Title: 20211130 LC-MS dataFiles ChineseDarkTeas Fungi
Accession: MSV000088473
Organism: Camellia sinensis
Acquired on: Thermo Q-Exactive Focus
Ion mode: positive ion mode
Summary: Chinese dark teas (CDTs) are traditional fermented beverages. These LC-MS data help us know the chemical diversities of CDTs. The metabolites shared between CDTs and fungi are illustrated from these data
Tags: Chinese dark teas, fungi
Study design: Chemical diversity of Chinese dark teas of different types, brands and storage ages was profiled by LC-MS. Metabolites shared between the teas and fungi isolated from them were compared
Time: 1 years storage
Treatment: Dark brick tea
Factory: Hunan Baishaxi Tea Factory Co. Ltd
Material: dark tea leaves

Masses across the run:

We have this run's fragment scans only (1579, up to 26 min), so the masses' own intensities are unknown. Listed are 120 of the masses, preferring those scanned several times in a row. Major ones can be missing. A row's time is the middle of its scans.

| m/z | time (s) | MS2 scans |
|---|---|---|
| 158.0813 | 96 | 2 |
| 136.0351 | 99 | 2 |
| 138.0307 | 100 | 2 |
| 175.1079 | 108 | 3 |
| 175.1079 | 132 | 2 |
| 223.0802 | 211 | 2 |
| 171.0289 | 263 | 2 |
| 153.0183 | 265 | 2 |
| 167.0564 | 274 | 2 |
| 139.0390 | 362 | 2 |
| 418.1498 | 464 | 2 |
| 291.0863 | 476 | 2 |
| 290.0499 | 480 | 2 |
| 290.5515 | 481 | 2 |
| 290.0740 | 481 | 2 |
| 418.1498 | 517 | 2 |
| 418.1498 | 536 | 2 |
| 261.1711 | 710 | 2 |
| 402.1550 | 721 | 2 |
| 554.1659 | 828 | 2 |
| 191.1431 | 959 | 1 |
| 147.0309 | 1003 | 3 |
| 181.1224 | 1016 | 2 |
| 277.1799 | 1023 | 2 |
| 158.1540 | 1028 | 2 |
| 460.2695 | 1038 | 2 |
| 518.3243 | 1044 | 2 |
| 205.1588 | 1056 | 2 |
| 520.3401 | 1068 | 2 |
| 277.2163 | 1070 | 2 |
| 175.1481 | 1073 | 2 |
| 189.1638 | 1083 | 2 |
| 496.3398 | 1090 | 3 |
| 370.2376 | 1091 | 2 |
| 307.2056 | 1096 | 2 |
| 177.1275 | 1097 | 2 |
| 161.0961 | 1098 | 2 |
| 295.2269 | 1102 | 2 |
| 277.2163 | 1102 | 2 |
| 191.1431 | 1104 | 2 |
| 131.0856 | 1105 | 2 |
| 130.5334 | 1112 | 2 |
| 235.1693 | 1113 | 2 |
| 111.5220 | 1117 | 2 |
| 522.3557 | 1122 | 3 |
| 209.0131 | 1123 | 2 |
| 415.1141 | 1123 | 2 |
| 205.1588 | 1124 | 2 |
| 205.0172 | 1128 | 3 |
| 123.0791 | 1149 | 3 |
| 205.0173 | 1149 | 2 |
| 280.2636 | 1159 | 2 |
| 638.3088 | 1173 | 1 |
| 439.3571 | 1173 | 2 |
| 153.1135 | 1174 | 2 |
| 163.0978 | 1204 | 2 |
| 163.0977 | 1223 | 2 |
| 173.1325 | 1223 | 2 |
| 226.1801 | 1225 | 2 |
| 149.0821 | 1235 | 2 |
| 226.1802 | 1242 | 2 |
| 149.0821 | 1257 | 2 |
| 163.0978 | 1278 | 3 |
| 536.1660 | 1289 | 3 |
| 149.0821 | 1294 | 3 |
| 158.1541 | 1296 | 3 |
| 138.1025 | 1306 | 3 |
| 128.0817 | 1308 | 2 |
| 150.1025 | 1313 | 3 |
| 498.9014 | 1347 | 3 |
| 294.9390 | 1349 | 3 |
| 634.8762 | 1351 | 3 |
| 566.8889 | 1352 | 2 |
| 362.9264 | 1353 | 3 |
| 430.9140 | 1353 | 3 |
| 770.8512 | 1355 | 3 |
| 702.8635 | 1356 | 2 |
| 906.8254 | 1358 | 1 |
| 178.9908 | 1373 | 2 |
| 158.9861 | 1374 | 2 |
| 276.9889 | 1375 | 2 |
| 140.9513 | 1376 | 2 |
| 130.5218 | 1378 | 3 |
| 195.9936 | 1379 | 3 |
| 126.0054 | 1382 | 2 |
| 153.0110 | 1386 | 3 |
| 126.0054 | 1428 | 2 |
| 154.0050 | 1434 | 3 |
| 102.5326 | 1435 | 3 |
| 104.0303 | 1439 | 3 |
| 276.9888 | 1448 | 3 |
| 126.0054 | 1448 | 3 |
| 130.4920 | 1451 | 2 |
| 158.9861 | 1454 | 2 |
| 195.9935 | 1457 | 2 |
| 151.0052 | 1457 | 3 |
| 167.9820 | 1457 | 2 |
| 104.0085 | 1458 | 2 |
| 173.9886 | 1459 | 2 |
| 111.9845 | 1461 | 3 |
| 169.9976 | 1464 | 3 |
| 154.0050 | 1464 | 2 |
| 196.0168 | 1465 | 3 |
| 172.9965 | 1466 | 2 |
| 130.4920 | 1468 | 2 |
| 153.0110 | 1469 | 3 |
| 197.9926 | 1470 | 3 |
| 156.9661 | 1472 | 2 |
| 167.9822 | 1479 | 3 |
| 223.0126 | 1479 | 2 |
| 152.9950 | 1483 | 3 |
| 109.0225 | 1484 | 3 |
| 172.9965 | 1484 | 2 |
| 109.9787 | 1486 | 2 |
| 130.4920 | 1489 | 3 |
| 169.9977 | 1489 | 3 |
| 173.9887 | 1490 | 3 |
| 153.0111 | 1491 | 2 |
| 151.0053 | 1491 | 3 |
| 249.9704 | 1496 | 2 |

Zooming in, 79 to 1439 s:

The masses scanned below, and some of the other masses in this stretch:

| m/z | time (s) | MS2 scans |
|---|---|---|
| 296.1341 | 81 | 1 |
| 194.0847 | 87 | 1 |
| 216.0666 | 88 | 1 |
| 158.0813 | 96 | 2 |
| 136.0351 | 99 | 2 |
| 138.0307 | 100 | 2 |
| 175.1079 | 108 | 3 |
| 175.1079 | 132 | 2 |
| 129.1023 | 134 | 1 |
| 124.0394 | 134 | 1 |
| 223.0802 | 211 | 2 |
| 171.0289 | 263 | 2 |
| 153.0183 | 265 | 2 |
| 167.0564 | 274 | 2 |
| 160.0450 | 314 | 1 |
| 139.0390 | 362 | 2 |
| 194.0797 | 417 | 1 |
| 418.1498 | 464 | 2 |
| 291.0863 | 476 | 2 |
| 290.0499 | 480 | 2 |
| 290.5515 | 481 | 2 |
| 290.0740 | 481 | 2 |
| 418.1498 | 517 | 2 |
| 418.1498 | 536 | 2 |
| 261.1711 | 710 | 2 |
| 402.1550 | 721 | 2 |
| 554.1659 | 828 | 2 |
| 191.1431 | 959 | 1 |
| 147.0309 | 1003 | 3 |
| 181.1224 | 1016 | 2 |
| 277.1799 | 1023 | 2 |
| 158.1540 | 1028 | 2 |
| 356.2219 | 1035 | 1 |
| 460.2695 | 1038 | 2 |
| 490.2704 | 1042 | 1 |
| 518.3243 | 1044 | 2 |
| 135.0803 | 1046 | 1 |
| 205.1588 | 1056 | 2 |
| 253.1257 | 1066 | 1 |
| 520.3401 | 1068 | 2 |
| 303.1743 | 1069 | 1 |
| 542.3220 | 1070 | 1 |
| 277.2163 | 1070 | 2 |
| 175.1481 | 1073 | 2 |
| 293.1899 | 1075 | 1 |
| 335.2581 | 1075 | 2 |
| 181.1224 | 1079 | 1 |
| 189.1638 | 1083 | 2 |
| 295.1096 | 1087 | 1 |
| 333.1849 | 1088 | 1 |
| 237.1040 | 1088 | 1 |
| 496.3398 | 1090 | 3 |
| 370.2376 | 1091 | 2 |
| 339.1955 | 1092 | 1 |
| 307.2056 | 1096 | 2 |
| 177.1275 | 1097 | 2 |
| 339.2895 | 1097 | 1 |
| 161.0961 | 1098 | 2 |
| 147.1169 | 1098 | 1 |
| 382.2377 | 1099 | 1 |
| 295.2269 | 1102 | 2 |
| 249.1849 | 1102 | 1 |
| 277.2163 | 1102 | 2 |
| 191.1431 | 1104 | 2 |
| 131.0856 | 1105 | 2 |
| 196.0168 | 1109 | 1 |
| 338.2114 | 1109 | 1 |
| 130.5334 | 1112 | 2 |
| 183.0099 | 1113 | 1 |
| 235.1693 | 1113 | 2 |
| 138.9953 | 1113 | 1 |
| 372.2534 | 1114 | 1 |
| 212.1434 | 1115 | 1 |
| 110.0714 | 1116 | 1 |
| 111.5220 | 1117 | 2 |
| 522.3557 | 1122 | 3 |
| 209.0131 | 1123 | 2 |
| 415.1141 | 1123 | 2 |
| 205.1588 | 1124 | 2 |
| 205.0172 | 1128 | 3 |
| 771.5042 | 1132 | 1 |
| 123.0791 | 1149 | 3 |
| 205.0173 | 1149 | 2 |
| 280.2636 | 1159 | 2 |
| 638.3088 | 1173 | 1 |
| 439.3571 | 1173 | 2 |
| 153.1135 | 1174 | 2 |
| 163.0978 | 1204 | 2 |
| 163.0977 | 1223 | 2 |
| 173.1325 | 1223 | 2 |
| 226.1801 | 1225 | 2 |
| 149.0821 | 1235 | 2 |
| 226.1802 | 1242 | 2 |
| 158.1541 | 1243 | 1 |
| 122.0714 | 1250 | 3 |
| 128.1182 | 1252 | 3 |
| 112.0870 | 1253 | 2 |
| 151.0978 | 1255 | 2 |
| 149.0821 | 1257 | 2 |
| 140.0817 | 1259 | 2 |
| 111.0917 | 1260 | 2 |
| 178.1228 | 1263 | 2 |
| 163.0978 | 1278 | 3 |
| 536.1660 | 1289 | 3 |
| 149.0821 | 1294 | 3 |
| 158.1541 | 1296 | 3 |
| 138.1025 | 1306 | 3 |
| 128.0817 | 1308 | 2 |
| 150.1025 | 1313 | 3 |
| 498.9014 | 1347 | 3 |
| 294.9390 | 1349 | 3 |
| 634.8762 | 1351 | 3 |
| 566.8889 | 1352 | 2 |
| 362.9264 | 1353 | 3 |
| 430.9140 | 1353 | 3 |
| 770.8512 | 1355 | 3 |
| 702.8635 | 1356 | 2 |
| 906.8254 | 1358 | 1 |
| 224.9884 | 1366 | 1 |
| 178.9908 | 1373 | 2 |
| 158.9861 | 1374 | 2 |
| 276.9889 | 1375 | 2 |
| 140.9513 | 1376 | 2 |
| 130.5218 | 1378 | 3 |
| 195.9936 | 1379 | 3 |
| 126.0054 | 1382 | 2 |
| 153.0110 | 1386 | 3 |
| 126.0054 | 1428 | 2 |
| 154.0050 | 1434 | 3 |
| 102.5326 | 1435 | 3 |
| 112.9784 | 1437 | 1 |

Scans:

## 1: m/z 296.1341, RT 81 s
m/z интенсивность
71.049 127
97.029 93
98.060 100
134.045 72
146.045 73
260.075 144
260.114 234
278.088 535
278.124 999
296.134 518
Ion formula C11H22NO8+; adduct and structure open. This ion alone may not settle the call.
Peaks: m/z 296.134 C11H22NO8+ precursor; m/z 278.124 C11H20NO7+ (H2O lost); m/z 260.114 C11H18NO6+ (2 H2O lost); m/z 146.045 C5H8NO4+; m/z 134.045 C4H8NO4+; m/z 98.060 C5H8NO+; m/z 97.029 C5H5O2+; m/z 71.049 C4H7O+

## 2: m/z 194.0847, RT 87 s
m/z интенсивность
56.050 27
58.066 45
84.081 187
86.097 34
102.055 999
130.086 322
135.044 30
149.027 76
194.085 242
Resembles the [M+H]+ spectrum of Methionine sulfoxide (CS(=O)CCC(N)C(=O)O, m/z 166.0532); the precursor differs by +C2H4. 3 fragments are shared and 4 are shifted. Ion C7H16NO3S+, neutral C7H15NO3S. The formula is firmer than the structure.
Peaks: m/z 194.085 C7H16NO3S+ precursor; m/z 149.027 C5H9O3S+ (C2H7N lost); m/z 130.086 C6H12NO2+ (CH4OS lost); m/z 102.055 C4H8NO2+ (C3H8OS lost); m/z 86.097 C5H12N+; m/z 84.081 C5H10N+; m/z 58.066 C3H8N+; m/z 56.050 C3H6N+

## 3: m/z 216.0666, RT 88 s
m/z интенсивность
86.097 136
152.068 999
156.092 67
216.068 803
Comes out with scan 2, and the two masses fit one molecule, C7H15NO3S, as [M+H]+ there and [M+Na]+ here. So this ion is probably C7H15NNaO3S+.
Peaks: m/z 216.068 C7H15NNaO3S+ precursor; m/z 152.068 C6H11NNaO2+ (CH4OS lost); m/z 86.097 C5H12N+

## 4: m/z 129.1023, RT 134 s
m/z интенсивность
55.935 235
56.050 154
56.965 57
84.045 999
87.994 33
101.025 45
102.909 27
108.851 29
Ion formula C6H13N2O+; adduct and structure open. May be an in-source fragment.
Peaks: m/z 84.045 C4H6NO+ (C2H7N lost); m/z 56.050 C3H6N+ (C3H7NO lost)

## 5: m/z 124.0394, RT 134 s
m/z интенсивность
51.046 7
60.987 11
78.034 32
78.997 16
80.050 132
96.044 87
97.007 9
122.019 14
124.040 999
Ion formula C6H6NO2+; adduct and structure open.
Peaks: m/z 124.040 C6H6NO2+ precursor; m/z 96.044 C5H6NO+ (CO lost); m/z 80.050 C5H6N+ (CO2 lost); m/z 78.034 C5H4N+ (CH2O2 lost)

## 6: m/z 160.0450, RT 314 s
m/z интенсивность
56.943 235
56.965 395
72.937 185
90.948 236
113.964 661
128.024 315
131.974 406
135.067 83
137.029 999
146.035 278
No confident formula. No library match.

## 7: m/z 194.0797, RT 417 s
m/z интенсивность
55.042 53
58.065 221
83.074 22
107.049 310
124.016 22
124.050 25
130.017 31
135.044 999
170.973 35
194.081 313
Small ions: 107.049 C7H7O+, 58.065 C3H8N+. No confident formula. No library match.

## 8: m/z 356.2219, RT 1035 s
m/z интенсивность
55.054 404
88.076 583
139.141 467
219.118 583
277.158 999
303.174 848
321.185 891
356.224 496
Ion formula probably C22H30NO3+.
Peaks: m/z 356.224 C22H30NO3+ precursor; m/z 321.185 C22H25O2+ (H2O + NH3 lost); m/z 303.174 C22H23O+ (2 H2O + NH3 lost); m/z 88.076 C4H10NO+; m/z 55.054 C4H7+

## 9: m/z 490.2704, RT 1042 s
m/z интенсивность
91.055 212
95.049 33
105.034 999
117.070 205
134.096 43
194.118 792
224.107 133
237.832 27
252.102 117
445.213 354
Ion formula probably C29H36N3O4+.
Peaks: m/z 445.213 C27H29N2O4+ (C2H7N lost); m/z 252.102 C16H14NO2+; m/z 224.107 C15H14NO+; m/z 194.118 C11H16NO2+; m/z 134.096 C9H12N+; m/z 117.070 C9H9+; m/z 105.034 C7H5O+; m/z 91.055 C7H7+

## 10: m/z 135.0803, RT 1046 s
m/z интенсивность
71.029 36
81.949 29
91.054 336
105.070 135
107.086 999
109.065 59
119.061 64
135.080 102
Likely formula C9H10O ([M+H]+, ion C9H11O+).
Possible structures for C9H10O [M+H]+ (probability): 0.15 3,4-Dimethylbenzaldehyde, Cc1ccc(C=O)cc1C; 0.07 2,4-Dimethylbenzaldehyde, Cc1ccc(C=O)c(C)c1; 0.04 3,5-Dimethylbenzaldehyde, Cc1cc(C)cc(C=O)c1; 0.74 other
Peaks: m/z 135.080 C9H11O+ precursor; m/z 109.065 C7H9O+ (C2H2 lost); m/z 107.086 C8H11+ (CO lost); m/z 105.070 C8H9+ (CH2O lost); m/z 91.054 C7H7+ (C2H4O lost)

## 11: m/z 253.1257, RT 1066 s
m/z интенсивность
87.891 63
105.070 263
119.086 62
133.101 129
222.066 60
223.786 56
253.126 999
Likely formula C14H20O2S ([M+H]+, ion C14H21O2S+). A better scan would help confirm this.
Peaks: m/z 253.126 C14H21O2S+ precursor; m/z 133.101 C10H13+; m/z 119.086 C9H11+; m/z 105.070 C8H9+

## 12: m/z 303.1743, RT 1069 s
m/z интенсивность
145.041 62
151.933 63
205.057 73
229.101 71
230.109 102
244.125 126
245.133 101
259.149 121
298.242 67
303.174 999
Ion formula C22H23O+; adduct and structure open. A better scan would help confirm this.
Peaks: m/z 303.174 C22H23O+ precursor; m/z 259.149 C20H19+ (C2H4O lost); m/z 245.133 C19H17+ (C3H6O lost); m/z 244.125 C19H16+•; m/z 230.109 C18H14+•; m/z 229.101 C18H13+ (C4H10O lost)

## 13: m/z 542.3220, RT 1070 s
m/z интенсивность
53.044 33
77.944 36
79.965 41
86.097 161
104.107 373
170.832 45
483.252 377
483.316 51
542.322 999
Ion formula probably C26H50NNaO7P+. A better scan would help confirm this.
Peaks: m/z 542.322 C26H50NNaO7P+ precursor; m/z 104.107 C5H14NO+; m/z 86.097 C5H12N+

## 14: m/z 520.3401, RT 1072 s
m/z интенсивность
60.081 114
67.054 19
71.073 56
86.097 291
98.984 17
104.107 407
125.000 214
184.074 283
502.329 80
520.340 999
[M+H]+ of LPC 18:2, C26H50NO7P (rule-based lipid annotation).
Peaks: m/z 520.340 C26H51NO7P+ precursor; m/z 502.329 C26H49NO6P+ (H2O lost); m/z 184.074 C5H15NO4P+; m/z 125.000 C2H6O4P+; m/z 104.107 C5H14NO+; m/z 98.984 H4O4P+; m/z 86.097 C5H12N+; m/z 67.054 C5H7+; m/z 60.081 C3H10N+

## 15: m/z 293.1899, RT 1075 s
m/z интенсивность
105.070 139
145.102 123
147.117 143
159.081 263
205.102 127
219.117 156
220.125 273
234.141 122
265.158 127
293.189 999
Ion formula probably C21H25O+. The call may need more than this one scan.
Peaks: m/z 293.189 C21H25O+ precursor; m/z 265.158 C19H21O+ (C2H4 lost); m/z 234.141 C18H18+•; m/z 220.125 C17H16+•; m/z 219.117 C17H15+ (C4H10O lost); m/z 205.102 C16H13+ (C5H12O lost); m/z 159.081 C11H11O+; m/z 147.117 C11H15+; m/z 145.102 C11H13+; m/z 105.070 C8H9+

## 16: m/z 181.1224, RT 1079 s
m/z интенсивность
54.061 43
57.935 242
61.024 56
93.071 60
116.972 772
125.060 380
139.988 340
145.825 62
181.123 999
Ion formula C11H17O2+; adduct and structure open. A better scan would help confirm this.

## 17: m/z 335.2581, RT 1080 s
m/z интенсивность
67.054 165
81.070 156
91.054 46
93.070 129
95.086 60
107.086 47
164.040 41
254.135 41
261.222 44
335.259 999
Tentatively the lipid MG 18:3 (C21H36O4, [M+H-H2O]+).
Peaks: m/z 335.259 C21H35O3+ precursor; m/z 261.222 C18H29O+ (C3H6O2 lost); m/z 107.086 C8H11+; m/z 95.086 C7H11+; m/z 93.070 C7H9+; m/z 91.054 C7H7+; m/z 81.070 C6H9+; m/z 67.054 C5H7+

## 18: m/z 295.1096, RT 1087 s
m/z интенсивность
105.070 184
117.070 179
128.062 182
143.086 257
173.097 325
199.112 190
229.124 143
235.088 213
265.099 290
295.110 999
Ion formula probably C16H20ClO3+.
Peaks: m/z 295.110 C16H20ClO3+ precursor; m/z 265.099 C15H18ClO2+ (CH2O lost); m/z 235.088 C14H16ClO+ (C2H4O2 lost); m/z 199.112 C14H15O+ (C2H5ClO2 lost); m/z 173.097 C12H13O+; m/z 143.086 C11H11+; m/z 128.062 C10H8+•; m/z 117.070 C9H9+; m/z 105.070 C8H9+

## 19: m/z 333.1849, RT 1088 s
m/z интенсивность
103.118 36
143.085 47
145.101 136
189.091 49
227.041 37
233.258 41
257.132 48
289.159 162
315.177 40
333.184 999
Ion formula probably C23H25O2+. A better scan would help confirm this.
Peaks: m/z 333.184 C23H25O2+ precursor; m/z 289.159 C21H21O+ (C2H4O lost); m/z 257.132 C20H17+ (C3H8O2 lost); m/z 189.091 C12H13O2+; m/z 145.101 C11H13+; m/z 143.085 C11H11+

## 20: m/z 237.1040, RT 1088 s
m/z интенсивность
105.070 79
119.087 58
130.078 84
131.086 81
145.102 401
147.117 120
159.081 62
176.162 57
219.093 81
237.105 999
Precursor loses H2O to 219.093. Small ions: 147.117 C11H15+, 145.102 C11H13+, 131.086 C10H11+, 105.070 C8H9+. Tentative formulas, best first: C13H18O2P+, score 0.29. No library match.

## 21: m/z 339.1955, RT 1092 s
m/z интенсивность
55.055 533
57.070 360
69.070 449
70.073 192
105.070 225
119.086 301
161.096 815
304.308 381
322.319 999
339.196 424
Ion formula C22H27O3+; adduct and structure open. This ion alone may not settle the call.
Peaks: m/z 339.196 C22H27O3+ precursor; m/z 161.096 C11H13O+; m/z 119.086 C9H11+; m/z 105.070 C8H9+; m/z 69.070 C5H9+; m/z 57.070 C4H9+; m/z 55.055 C4H7+

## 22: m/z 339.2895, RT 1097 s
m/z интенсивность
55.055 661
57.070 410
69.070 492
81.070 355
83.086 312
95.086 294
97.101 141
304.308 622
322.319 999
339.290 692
Ion formula C21H39O3+; adduct and structure open.
Peaks: m/z 339.290 C21H39O3+ precursor; m/z 97.101 C7H13+; m/z 95.086 C7H11+; m/z 83.086 C6H11+; m/z 81.070 C6H9+; m/z 69.070 C5H9+; m/z 57.070 C4H9+; m/z 55.055 C4H7+

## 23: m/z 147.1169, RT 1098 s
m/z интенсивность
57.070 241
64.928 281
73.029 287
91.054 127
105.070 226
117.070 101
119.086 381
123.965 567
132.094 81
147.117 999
Ion formula C11H15+; adduct and structure open.

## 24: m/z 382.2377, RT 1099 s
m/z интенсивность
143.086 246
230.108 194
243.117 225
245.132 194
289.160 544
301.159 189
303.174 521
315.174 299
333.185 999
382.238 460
Ion formula probably C24H32NO3+.
Peaks: m/z 382.238 C24H32NO3+ precursor; m/z 333.185 C23H25O2+; m/z 315.174 C23H23O+; m/z 301.159 C22H21O+; m/z 289.160 C21H21O+; m/z 143.086 C11H11+

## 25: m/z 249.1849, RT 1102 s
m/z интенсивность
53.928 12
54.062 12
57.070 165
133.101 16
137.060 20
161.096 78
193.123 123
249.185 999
[M+H]+ of C16H24O2; best candidate, uncertain: 3',5'-Bis(tert-butyl)-4'-hydroxyacetophenone, CC(=O)c1cc(C(C)(C)C)c(O)c(C(C)(C)C)c1.
Possible structures for C16H24O2 [M+H]+ (probability): 0.62 3',5'-Bis(tert-butyl)-4'-hydroxyacetophenone, CC(=O)c1cc(C(C)(C)C)c(O)c(C(C)(C)C)c1; 0.09 methyl 3,5-ditert-butylbenzoate, COC(=O)c1cc(C(C)(C)C)cc(C(C)(C)C)c1; 0.03 COC=C1C=CC(=O)C(C(C)(C)C)=C1C(C)(C)C; 0.26 other
Peaks: m/z 249.185 C16H25O2+ precursor; m/z 193.123 C12H17O2+ (C4H8 lost); m/z 161.096 C11H13O+ (C5H12O lost); m/z 137.060 C8H9O2+; m/z 133.101 C10H13+; m/z 57.070 C4H9+

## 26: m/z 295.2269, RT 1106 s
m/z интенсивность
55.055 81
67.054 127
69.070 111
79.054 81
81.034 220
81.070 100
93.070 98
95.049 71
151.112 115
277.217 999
Tentatively the lipid FA 18:3;O (C18H30O3, [M+H]+).
Peaks: m/z 277.217 C18H29O2+ (H2O lost); m/z 151.112 C10H15O+; m/z 95.049 C6H7O+; m/z 93.070 C7H9+; m/z 81.070 C6H9+; m/z 81.034 C5H5O+; m/z 79.054 C6H7+; m/z 69.070 C5H9+; m/z 67.054 C5H7+; m/z 55.055 C4H7+

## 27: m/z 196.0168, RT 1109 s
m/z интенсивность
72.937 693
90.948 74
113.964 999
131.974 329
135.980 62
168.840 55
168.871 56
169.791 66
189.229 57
Reads as inorganic or metal-containing ion.

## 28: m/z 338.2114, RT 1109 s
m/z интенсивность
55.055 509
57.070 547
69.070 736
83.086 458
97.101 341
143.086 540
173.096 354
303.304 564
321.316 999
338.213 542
Small ions: 143.086 C11H11+, 97.101 C7H13+, 83.086 C6H11+, 69.070 C5H9+, 57.070 C4H9+, 55.055 C4H7+. No confident formula. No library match.

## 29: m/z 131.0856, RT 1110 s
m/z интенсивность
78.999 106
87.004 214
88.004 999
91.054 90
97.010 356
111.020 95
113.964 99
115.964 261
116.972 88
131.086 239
Ion formula probably C10H11+. Much of the strong signal is not assigned to this ion.

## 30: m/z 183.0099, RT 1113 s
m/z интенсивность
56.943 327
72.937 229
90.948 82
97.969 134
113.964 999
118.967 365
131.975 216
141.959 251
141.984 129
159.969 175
Reads as inorganic or metal-containing ion.

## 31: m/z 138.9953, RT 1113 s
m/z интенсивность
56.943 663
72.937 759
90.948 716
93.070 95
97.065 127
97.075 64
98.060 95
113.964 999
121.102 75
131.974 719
Reads as inorganic or metal-containing ion.

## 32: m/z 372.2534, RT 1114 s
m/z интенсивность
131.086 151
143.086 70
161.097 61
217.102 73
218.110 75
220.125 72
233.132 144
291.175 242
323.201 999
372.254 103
Likely formula C23H30O3 ([M+NH4]+, ion C23H34NO3+).
Peaks: m/z 372.254 C23H34NO3+ precursor; m/z 323.201 C22H27O2+; m/z 291.175 C21H23O+; m/z 161.097 C11H13O+; m/z 143.086 C11H11+; m/z 131.086 C10H11+

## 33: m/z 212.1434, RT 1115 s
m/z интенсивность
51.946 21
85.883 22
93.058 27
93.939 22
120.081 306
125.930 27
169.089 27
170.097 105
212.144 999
[M+H]+ of C15H17N; best candidate, uncertain: N-phenyl-4-propan-2-ylaniline, CC(C)c1ccc(Nc2ccccc2)cc1.
Possible structures for C15H17N [M+H]+ (probability): 0.66 N-phenyl-4-propan-2-ylaniline, CC(C)c1ccc(Nc2ccccc2)cc1; 0.34 other
Peaks: m/z 212.144 C15H18N+ precursor; m/z 170.097 C12H12N+ (C3H6 lost); m/z 120.081 C8H10N+ (C7H8 lost)

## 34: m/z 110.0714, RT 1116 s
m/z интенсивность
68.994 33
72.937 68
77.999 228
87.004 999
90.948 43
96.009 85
Ion formula probably C5H8N3+. A better scan would help confirm this. Much of the strong signal is not assigned to this ion.

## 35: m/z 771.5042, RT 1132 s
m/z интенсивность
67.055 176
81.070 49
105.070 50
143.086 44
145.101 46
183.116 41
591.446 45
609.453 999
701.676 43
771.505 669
Precursor loses C6H10O5 to 609.453. Small ions: 67.055 C5H7+. No confident formula. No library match.

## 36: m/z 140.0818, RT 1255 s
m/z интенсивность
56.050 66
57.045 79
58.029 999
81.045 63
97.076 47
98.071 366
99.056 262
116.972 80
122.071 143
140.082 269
Ion formula C6H10N3O+; adduct and structure open.
Peaks: m/z 140.082 C6H10N3O+ precursor; m/z 122.071 C6H8N3+ (H2O lost); m/z 99.056 C4H7N2O+ (C2H3N lost); m/z 98.071 C4H8N3+ (C2H2O lost); m/z 97.076 C5H9N2+ (HNCO lost); m/z 81.045 C4H5N2+ (C2H5NO lost); m/z 58.029 C2H4NO+ (C4H6N2 lost); m/z 57.045 C2H5N2+ (C4H5NO lost); m/z 56.050 C3H6N+ (C3H4N2O lost)

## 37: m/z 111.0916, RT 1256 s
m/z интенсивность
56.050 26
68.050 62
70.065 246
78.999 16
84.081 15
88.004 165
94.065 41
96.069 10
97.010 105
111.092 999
Ion formula C6H11N2+; adduct and structure open.
Peaks: m/z 111.092 C6H11N2+ precursor; m/z 94.065 C6H8N+ (NH3 lost); m/z 84.081 C5H10N+ (HCN lost); m/z 70.065 C4H8N+ (C2H3N lost); m/z 68.050 C4H6N+ (C2H5N lost); m/z 56.050 C3H6N+ (C3H5N lost)

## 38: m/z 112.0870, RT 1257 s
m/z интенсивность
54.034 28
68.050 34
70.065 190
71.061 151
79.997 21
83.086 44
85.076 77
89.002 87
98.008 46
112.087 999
Ion formula C5H10N3+; adduct and structure open.
Peaks: m/z 112.087 C5H10N3+ precursor; m/z 85.076 C4H9N2+ (HCN lost); m/z 71.061 C3H7N2+ (C2H3N lost); m/z 70.065 C4H8N+ (CH2N2 lost); m/z 68.050 C4H6N+ (CH4N2 lost); m/z 54.034 C3H4N+ (C2H6N2 lost)

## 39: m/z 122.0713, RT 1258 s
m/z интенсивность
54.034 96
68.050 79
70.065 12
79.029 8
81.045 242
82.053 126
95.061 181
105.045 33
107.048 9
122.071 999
Ion formula C6H8N3+; adduct and structure open.
Peaks: m/z 122.071 C6H8N3+ precursor; m/z 105.045 C6H5N2+ (NH3 lost); m/z 95.061 C5H7N2+ (HCN lost); m/z 81.045 C4H5N2+ (C2H3N lost); m/z 68.050 C4H6N+ (C2H2N2 lost); m/z 54.034 C3H4N+ (C3H4N2 lost)

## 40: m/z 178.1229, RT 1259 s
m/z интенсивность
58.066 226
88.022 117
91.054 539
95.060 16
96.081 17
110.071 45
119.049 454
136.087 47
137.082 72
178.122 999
Ion formula C11H16NO+; adduct and structure open.
Possible structures for C11H16NO [M]+ (probability): 0.45 trimethyl(phenacyl)azanium, C[N+](C)(C)CC(=O)c1ccccc1; 0.07 (4-formylphenyl)methyl-trimethylazanium, C[N+](C)(C)Cc1ccc(C=O)cc1; 0.04 trimethyl-(2-oxo-1-phenylethyl)azanium, C[N+](C)(C)C(C=O)c1ccccc1; 0.44 other
Peaks: m/z 178.122 C11H16NO+ precursor; m/z 119.049 C8H7O+ (C3H9N lost); m/z 91.054 C7H7+ (C4H9NO lost); m/z 58.066 C3H8N+

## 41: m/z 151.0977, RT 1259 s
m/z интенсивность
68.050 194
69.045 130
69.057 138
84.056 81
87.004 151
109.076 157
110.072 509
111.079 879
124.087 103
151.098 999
Ion formula C7H11N4+; adduct and structure open.
Peaks: m/z 151.098 C7H11N4+ precursor; m/z 124.087 C6H10N3+ (HCN lost); m/z 110.072 C5H8N3+ (C2H3N lost); m/z 109.076 C6H9N2+ (CH2N2 lost); m/z 84.056 C3H6N3+ (C4H5N lost); m/z 69.045 C3H5N2+ (C4H6N2 lost); m/z 68.050 C4H6N+ (C3H5N3 lost)

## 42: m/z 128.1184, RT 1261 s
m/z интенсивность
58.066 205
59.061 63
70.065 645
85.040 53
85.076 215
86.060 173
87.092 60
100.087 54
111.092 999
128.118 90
Likely formula C6H13N3 ([M+H]+, ion C6H14N3+).
Possible structures for C6H13N3 [M+H]+ (probability): 0.23 2-(2-methyl-4,5-dihydroimidazol-1-yl)ethanamine, CC1=NCCN1CCN; 0.06 (2-methyl-1,4,5,6-tetrahydropyrimidin-6-yl)methanamine, CC1=NCCC(CN)N1; 0.04 2,6-dimethyl-1,4,5,6-tetrahydropyrimidin-4-amine, CC1=NC(N)CC(C)N1; 0.67 other
Peaks: m/z 128.118 C6H14N3+ precursor; m/z 111.092 C6H11N2+ (NH3 lost); m/z 100.087 C4H10N3+ (C2H4 lost); m/z 87.092 C4H11N2+ (C2H3N lost); m/z 85.076 C4H9N2+ (C2H5N lost); m/z 70.065 C4H8N+ (C2H6N2 lost); m/z 59.061 C2H7N2+ (C4H7N lost); m/z 58.066 C3H8N+ (C3H6N2 lost)

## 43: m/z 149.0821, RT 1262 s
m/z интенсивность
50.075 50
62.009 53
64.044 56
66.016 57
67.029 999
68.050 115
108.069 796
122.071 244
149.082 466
Ion formula C7H9N4+; adduct and structure open.
Peaks: m/z 149.082 C7H9N4+ precursor; m/z 122.071 C6H8N3+ (HCN lost); m/z 108.069 C6H8N2+•; m/z 68.050 C4H6N+ (C3H3N3 lost); m/z 67.029 C3H3N2+ (C4H6N2 lost)

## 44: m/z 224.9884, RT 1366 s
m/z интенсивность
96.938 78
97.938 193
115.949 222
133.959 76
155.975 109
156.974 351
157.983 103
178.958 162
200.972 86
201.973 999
Reads as inorganic or metal-containing ion.

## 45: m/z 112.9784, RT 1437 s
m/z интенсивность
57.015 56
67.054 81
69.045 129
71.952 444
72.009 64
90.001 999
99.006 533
No confident formula. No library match.

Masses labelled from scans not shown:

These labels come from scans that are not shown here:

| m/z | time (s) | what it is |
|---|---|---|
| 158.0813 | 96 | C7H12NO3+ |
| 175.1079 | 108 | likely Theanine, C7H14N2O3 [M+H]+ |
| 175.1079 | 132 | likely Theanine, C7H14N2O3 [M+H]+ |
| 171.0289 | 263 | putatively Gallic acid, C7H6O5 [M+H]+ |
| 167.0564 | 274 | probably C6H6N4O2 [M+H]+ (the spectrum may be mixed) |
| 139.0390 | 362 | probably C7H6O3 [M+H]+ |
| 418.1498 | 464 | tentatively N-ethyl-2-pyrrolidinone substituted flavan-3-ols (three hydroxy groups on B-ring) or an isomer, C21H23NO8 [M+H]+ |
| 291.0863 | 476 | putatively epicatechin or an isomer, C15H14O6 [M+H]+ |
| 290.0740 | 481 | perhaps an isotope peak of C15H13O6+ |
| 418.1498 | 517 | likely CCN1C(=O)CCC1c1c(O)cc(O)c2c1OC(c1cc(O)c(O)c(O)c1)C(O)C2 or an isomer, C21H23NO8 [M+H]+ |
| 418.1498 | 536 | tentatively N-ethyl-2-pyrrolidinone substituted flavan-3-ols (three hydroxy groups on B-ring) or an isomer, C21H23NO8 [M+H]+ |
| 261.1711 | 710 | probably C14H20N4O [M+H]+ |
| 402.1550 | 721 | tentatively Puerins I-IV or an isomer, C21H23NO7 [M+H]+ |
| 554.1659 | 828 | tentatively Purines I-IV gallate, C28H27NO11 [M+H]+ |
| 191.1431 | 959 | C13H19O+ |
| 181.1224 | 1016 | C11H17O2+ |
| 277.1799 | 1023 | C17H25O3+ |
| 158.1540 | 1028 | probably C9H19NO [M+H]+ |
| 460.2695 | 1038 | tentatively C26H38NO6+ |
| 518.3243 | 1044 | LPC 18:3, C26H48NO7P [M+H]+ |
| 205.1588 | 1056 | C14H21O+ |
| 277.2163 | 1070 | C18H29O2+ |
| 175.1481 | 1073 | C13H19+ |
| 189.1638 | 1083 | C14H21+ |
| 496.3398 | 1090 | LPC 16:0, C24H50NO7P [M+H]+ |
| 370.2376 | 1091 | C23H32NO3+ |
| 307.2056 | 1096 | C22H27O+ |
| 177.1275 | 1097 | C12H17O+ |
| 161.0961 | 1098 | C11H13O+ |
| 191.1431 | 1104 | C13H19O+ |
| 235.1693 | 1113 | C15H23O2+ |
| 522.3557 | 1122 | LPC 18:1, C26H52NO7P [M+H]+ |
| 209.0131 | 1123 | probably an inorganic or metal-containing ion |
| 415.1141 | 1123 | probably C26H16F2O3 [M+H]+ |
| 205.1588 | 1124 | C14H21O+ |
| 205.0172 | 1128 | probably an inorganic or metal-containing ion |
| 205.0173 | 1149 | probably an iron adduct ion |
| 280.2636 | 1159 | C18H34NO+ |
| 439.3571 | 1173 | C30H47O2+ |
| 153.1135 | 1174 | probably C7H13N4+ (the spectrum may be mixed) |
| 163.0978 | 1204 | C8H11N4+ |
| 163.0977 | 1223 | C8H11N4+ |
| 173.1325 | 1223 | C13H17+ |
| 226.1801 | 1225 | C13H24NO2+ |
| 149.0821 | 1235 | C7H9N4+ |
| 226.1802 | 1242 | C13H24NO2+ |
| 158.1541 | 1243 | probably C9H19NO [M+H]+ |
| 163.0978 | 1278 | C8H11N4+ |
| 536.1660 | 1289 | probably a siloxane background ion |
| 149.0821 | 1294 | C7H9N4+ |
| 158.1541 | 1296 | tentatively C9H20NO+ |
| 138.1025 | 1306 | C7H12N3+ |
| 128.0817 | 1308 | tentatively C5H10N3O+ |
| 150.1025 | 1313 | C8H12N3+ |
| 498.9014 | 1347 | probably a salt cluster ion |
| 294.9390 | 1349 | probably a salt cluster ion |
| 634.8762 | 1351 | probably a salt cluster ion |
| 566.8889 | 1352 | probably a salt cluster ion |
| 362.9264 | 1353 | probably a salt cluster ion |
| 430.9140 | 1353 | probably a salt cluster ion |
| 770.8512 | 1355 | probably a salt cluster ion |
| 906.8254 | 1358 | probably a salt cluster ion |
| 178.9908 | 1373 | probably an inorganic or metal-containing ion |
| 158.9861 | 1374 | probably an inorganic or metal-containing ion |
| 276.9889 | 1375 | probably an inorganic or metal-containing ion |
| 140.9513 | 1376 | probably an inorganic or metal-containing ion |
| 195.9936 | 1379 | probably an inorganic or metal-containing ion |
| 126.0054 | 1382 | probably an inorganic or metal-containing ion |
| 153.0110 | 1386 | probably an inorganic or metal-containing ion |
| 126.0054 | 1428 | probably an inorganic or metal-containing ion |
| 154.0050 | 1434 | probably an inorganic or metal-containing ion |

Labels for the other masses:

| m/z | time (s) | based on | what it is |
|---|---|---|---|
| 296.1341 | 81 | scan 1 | probably C11H22NO8+ |
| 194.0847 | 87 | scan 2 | probably C7H15NO3S [M+H]+ |
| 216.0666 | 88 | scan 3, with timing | probably [M+Na]+ of the molecule that gives 194.0847 (C7H15NO3S) |
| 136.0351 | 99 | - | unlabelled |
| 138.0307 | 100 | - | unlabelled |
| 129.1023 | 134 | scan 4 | C6H13N2O+ |
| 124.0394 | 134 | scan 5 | C6H6NO2+ |
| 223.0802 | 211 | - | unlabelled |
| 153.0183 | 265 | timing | probably [M+H-H2O]+ of the molecule that gives 171.0289 (putatively Gallic acid) |
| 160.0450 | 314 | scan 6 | unlabelled |
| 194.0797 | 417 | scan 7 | unlabelled |
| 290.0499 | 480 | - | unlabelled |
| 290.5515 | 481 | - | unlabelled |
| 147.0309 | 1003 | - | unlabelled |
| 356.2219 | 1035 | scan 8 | tentatively C22H30NO3+ |
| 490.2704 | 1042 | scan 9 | tentatively C29H36N3O4+ |
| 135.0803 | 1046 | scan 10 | probably C9H10O [M+H]+ |
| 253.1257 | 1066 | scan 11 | probably C14H20O2S [M+H]+ |
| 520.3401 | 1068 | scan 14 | LPC 18:2, C26H50NO7P [M+H]+ |
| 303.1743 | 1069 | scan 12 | probably C22H23O+ |
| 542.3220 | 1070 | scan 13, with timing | probably [M+Na]+ of the molecule that gives 520.3401 (LPC 18:2) |
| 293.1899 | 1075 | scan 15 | tentatively C21H25O+ |
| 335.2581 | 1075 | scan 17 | tentatively MG 18:3, C21H36O4 [M+H-H2O]+ |
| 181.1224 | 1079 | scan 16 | probably C11H17O2+ |
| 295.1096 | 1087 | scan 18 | tentatively C16H20ClO3+ |
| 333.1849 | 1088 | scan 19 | tentatively C23H25O2+ |
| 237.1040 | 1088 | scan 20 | unlabelled |
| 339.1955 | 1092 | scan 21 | probably C22H27O3+ |
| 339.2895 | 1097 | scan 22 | C21H39O3+ |
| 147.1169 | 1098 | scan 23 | probably C11H15+ |
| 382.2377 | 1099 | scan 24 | tentatively C24H32NO3+ |
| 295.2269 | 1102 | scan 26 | tentatively FA 18:3;O, C18H30O3 [M+H]+ |
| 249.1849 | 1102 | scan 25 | tentatively 3',5'-Bis(tert-butyl)-4'-hydroxyacetophenone, C16H24O2 [M+H]+, usually a lab contaminant |
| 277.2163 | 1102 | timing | probably [M+H-H2O]+ of the molecule that gives 295.2269 (tentatively FA 18:3;O) |
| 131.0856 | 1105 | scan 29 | tentatively C10H11+ (the spectrum may be mixed) |
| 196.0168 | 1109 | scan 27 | probably an inorganic or metal-containing ion |
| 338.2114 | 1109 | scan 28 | unlabelled |
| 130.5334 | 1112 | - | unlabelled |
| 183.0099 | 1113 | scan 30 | probably an inorganic or metal-containing ion |
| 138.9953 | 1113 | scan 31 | probably an inorganic or metal-containing ion |
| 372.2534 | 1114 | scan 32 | probably C23H30O3 [M+NH4]+ |
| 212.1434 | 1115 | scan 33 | tentatively N-phenyl-4-propan-2-ylaniline, C15H17N [M+H]+, usually a lab contaminant |
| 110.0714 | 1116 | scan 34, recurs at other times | tentatively C5H8N3+ (the spectrum may be mixed) (perhaps background, or a peak's tail) |
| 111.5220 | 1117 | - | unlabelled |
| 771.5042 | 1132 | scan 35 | unlabelled |
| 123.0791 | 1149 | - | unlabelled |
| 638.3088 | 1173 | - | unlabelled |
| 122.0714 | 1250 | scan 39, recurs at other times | C6H8N3+ (perhaps background, or a peak's tail) |
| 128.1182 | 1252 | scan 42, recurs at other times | probably C6H13N3 [M+H]+ (perhaps background, or a peak's tail) |
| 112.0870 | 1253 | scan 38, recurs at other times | C5H10N3+ (perhaps background, or a peak's tail) |
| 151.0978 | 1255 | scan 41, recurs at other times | C7H11N4+ (perhaps background, or a peak's tail) |
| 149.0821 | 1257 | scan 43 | C7H9N4+ |
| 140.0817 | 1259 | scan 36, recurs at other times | C6H10N3O+ (perhaps background, or a peak's tail) |
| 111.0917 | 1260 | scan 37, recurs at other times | C6H11N2+ (perhaps background, or a peak's tail) |
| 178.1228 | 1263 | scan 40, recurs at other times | C11H16NO+ (perhaps background, or a peak's tail) |
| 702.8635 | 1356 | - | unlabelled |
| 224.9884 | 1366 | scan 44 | probably an inorganic or metal-containing ion |
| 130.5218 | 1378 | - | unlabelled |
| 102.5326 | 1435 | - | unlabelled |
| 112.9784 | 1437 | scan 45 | unlabelled |

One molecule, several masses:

- At 87 s, 2 masses probably come from one molecule, C7H15NO3S: 194.0847 [M+H]+ and 216.0666 [M+Na]+.
- At 263 s, 2 masses probably come from one molecule, putatively Gallic acid (C7H6O5): 171.0289 [M+H]+ and 153.0183 [M+H-H2O]+.
- At 1068 s, 2 masses probably come from one molecule, LPC 18:2 (C26H50NO7P): 520.3401 [M+H]+ and 542.3220 [M+Na]+.
- At 1102 s, 2 masses probably come from one molecule, tentatively FA 18:3;O (C18H30O3): 295.2269 [M+H]+ and 277.2163 [M+H-H2O]+.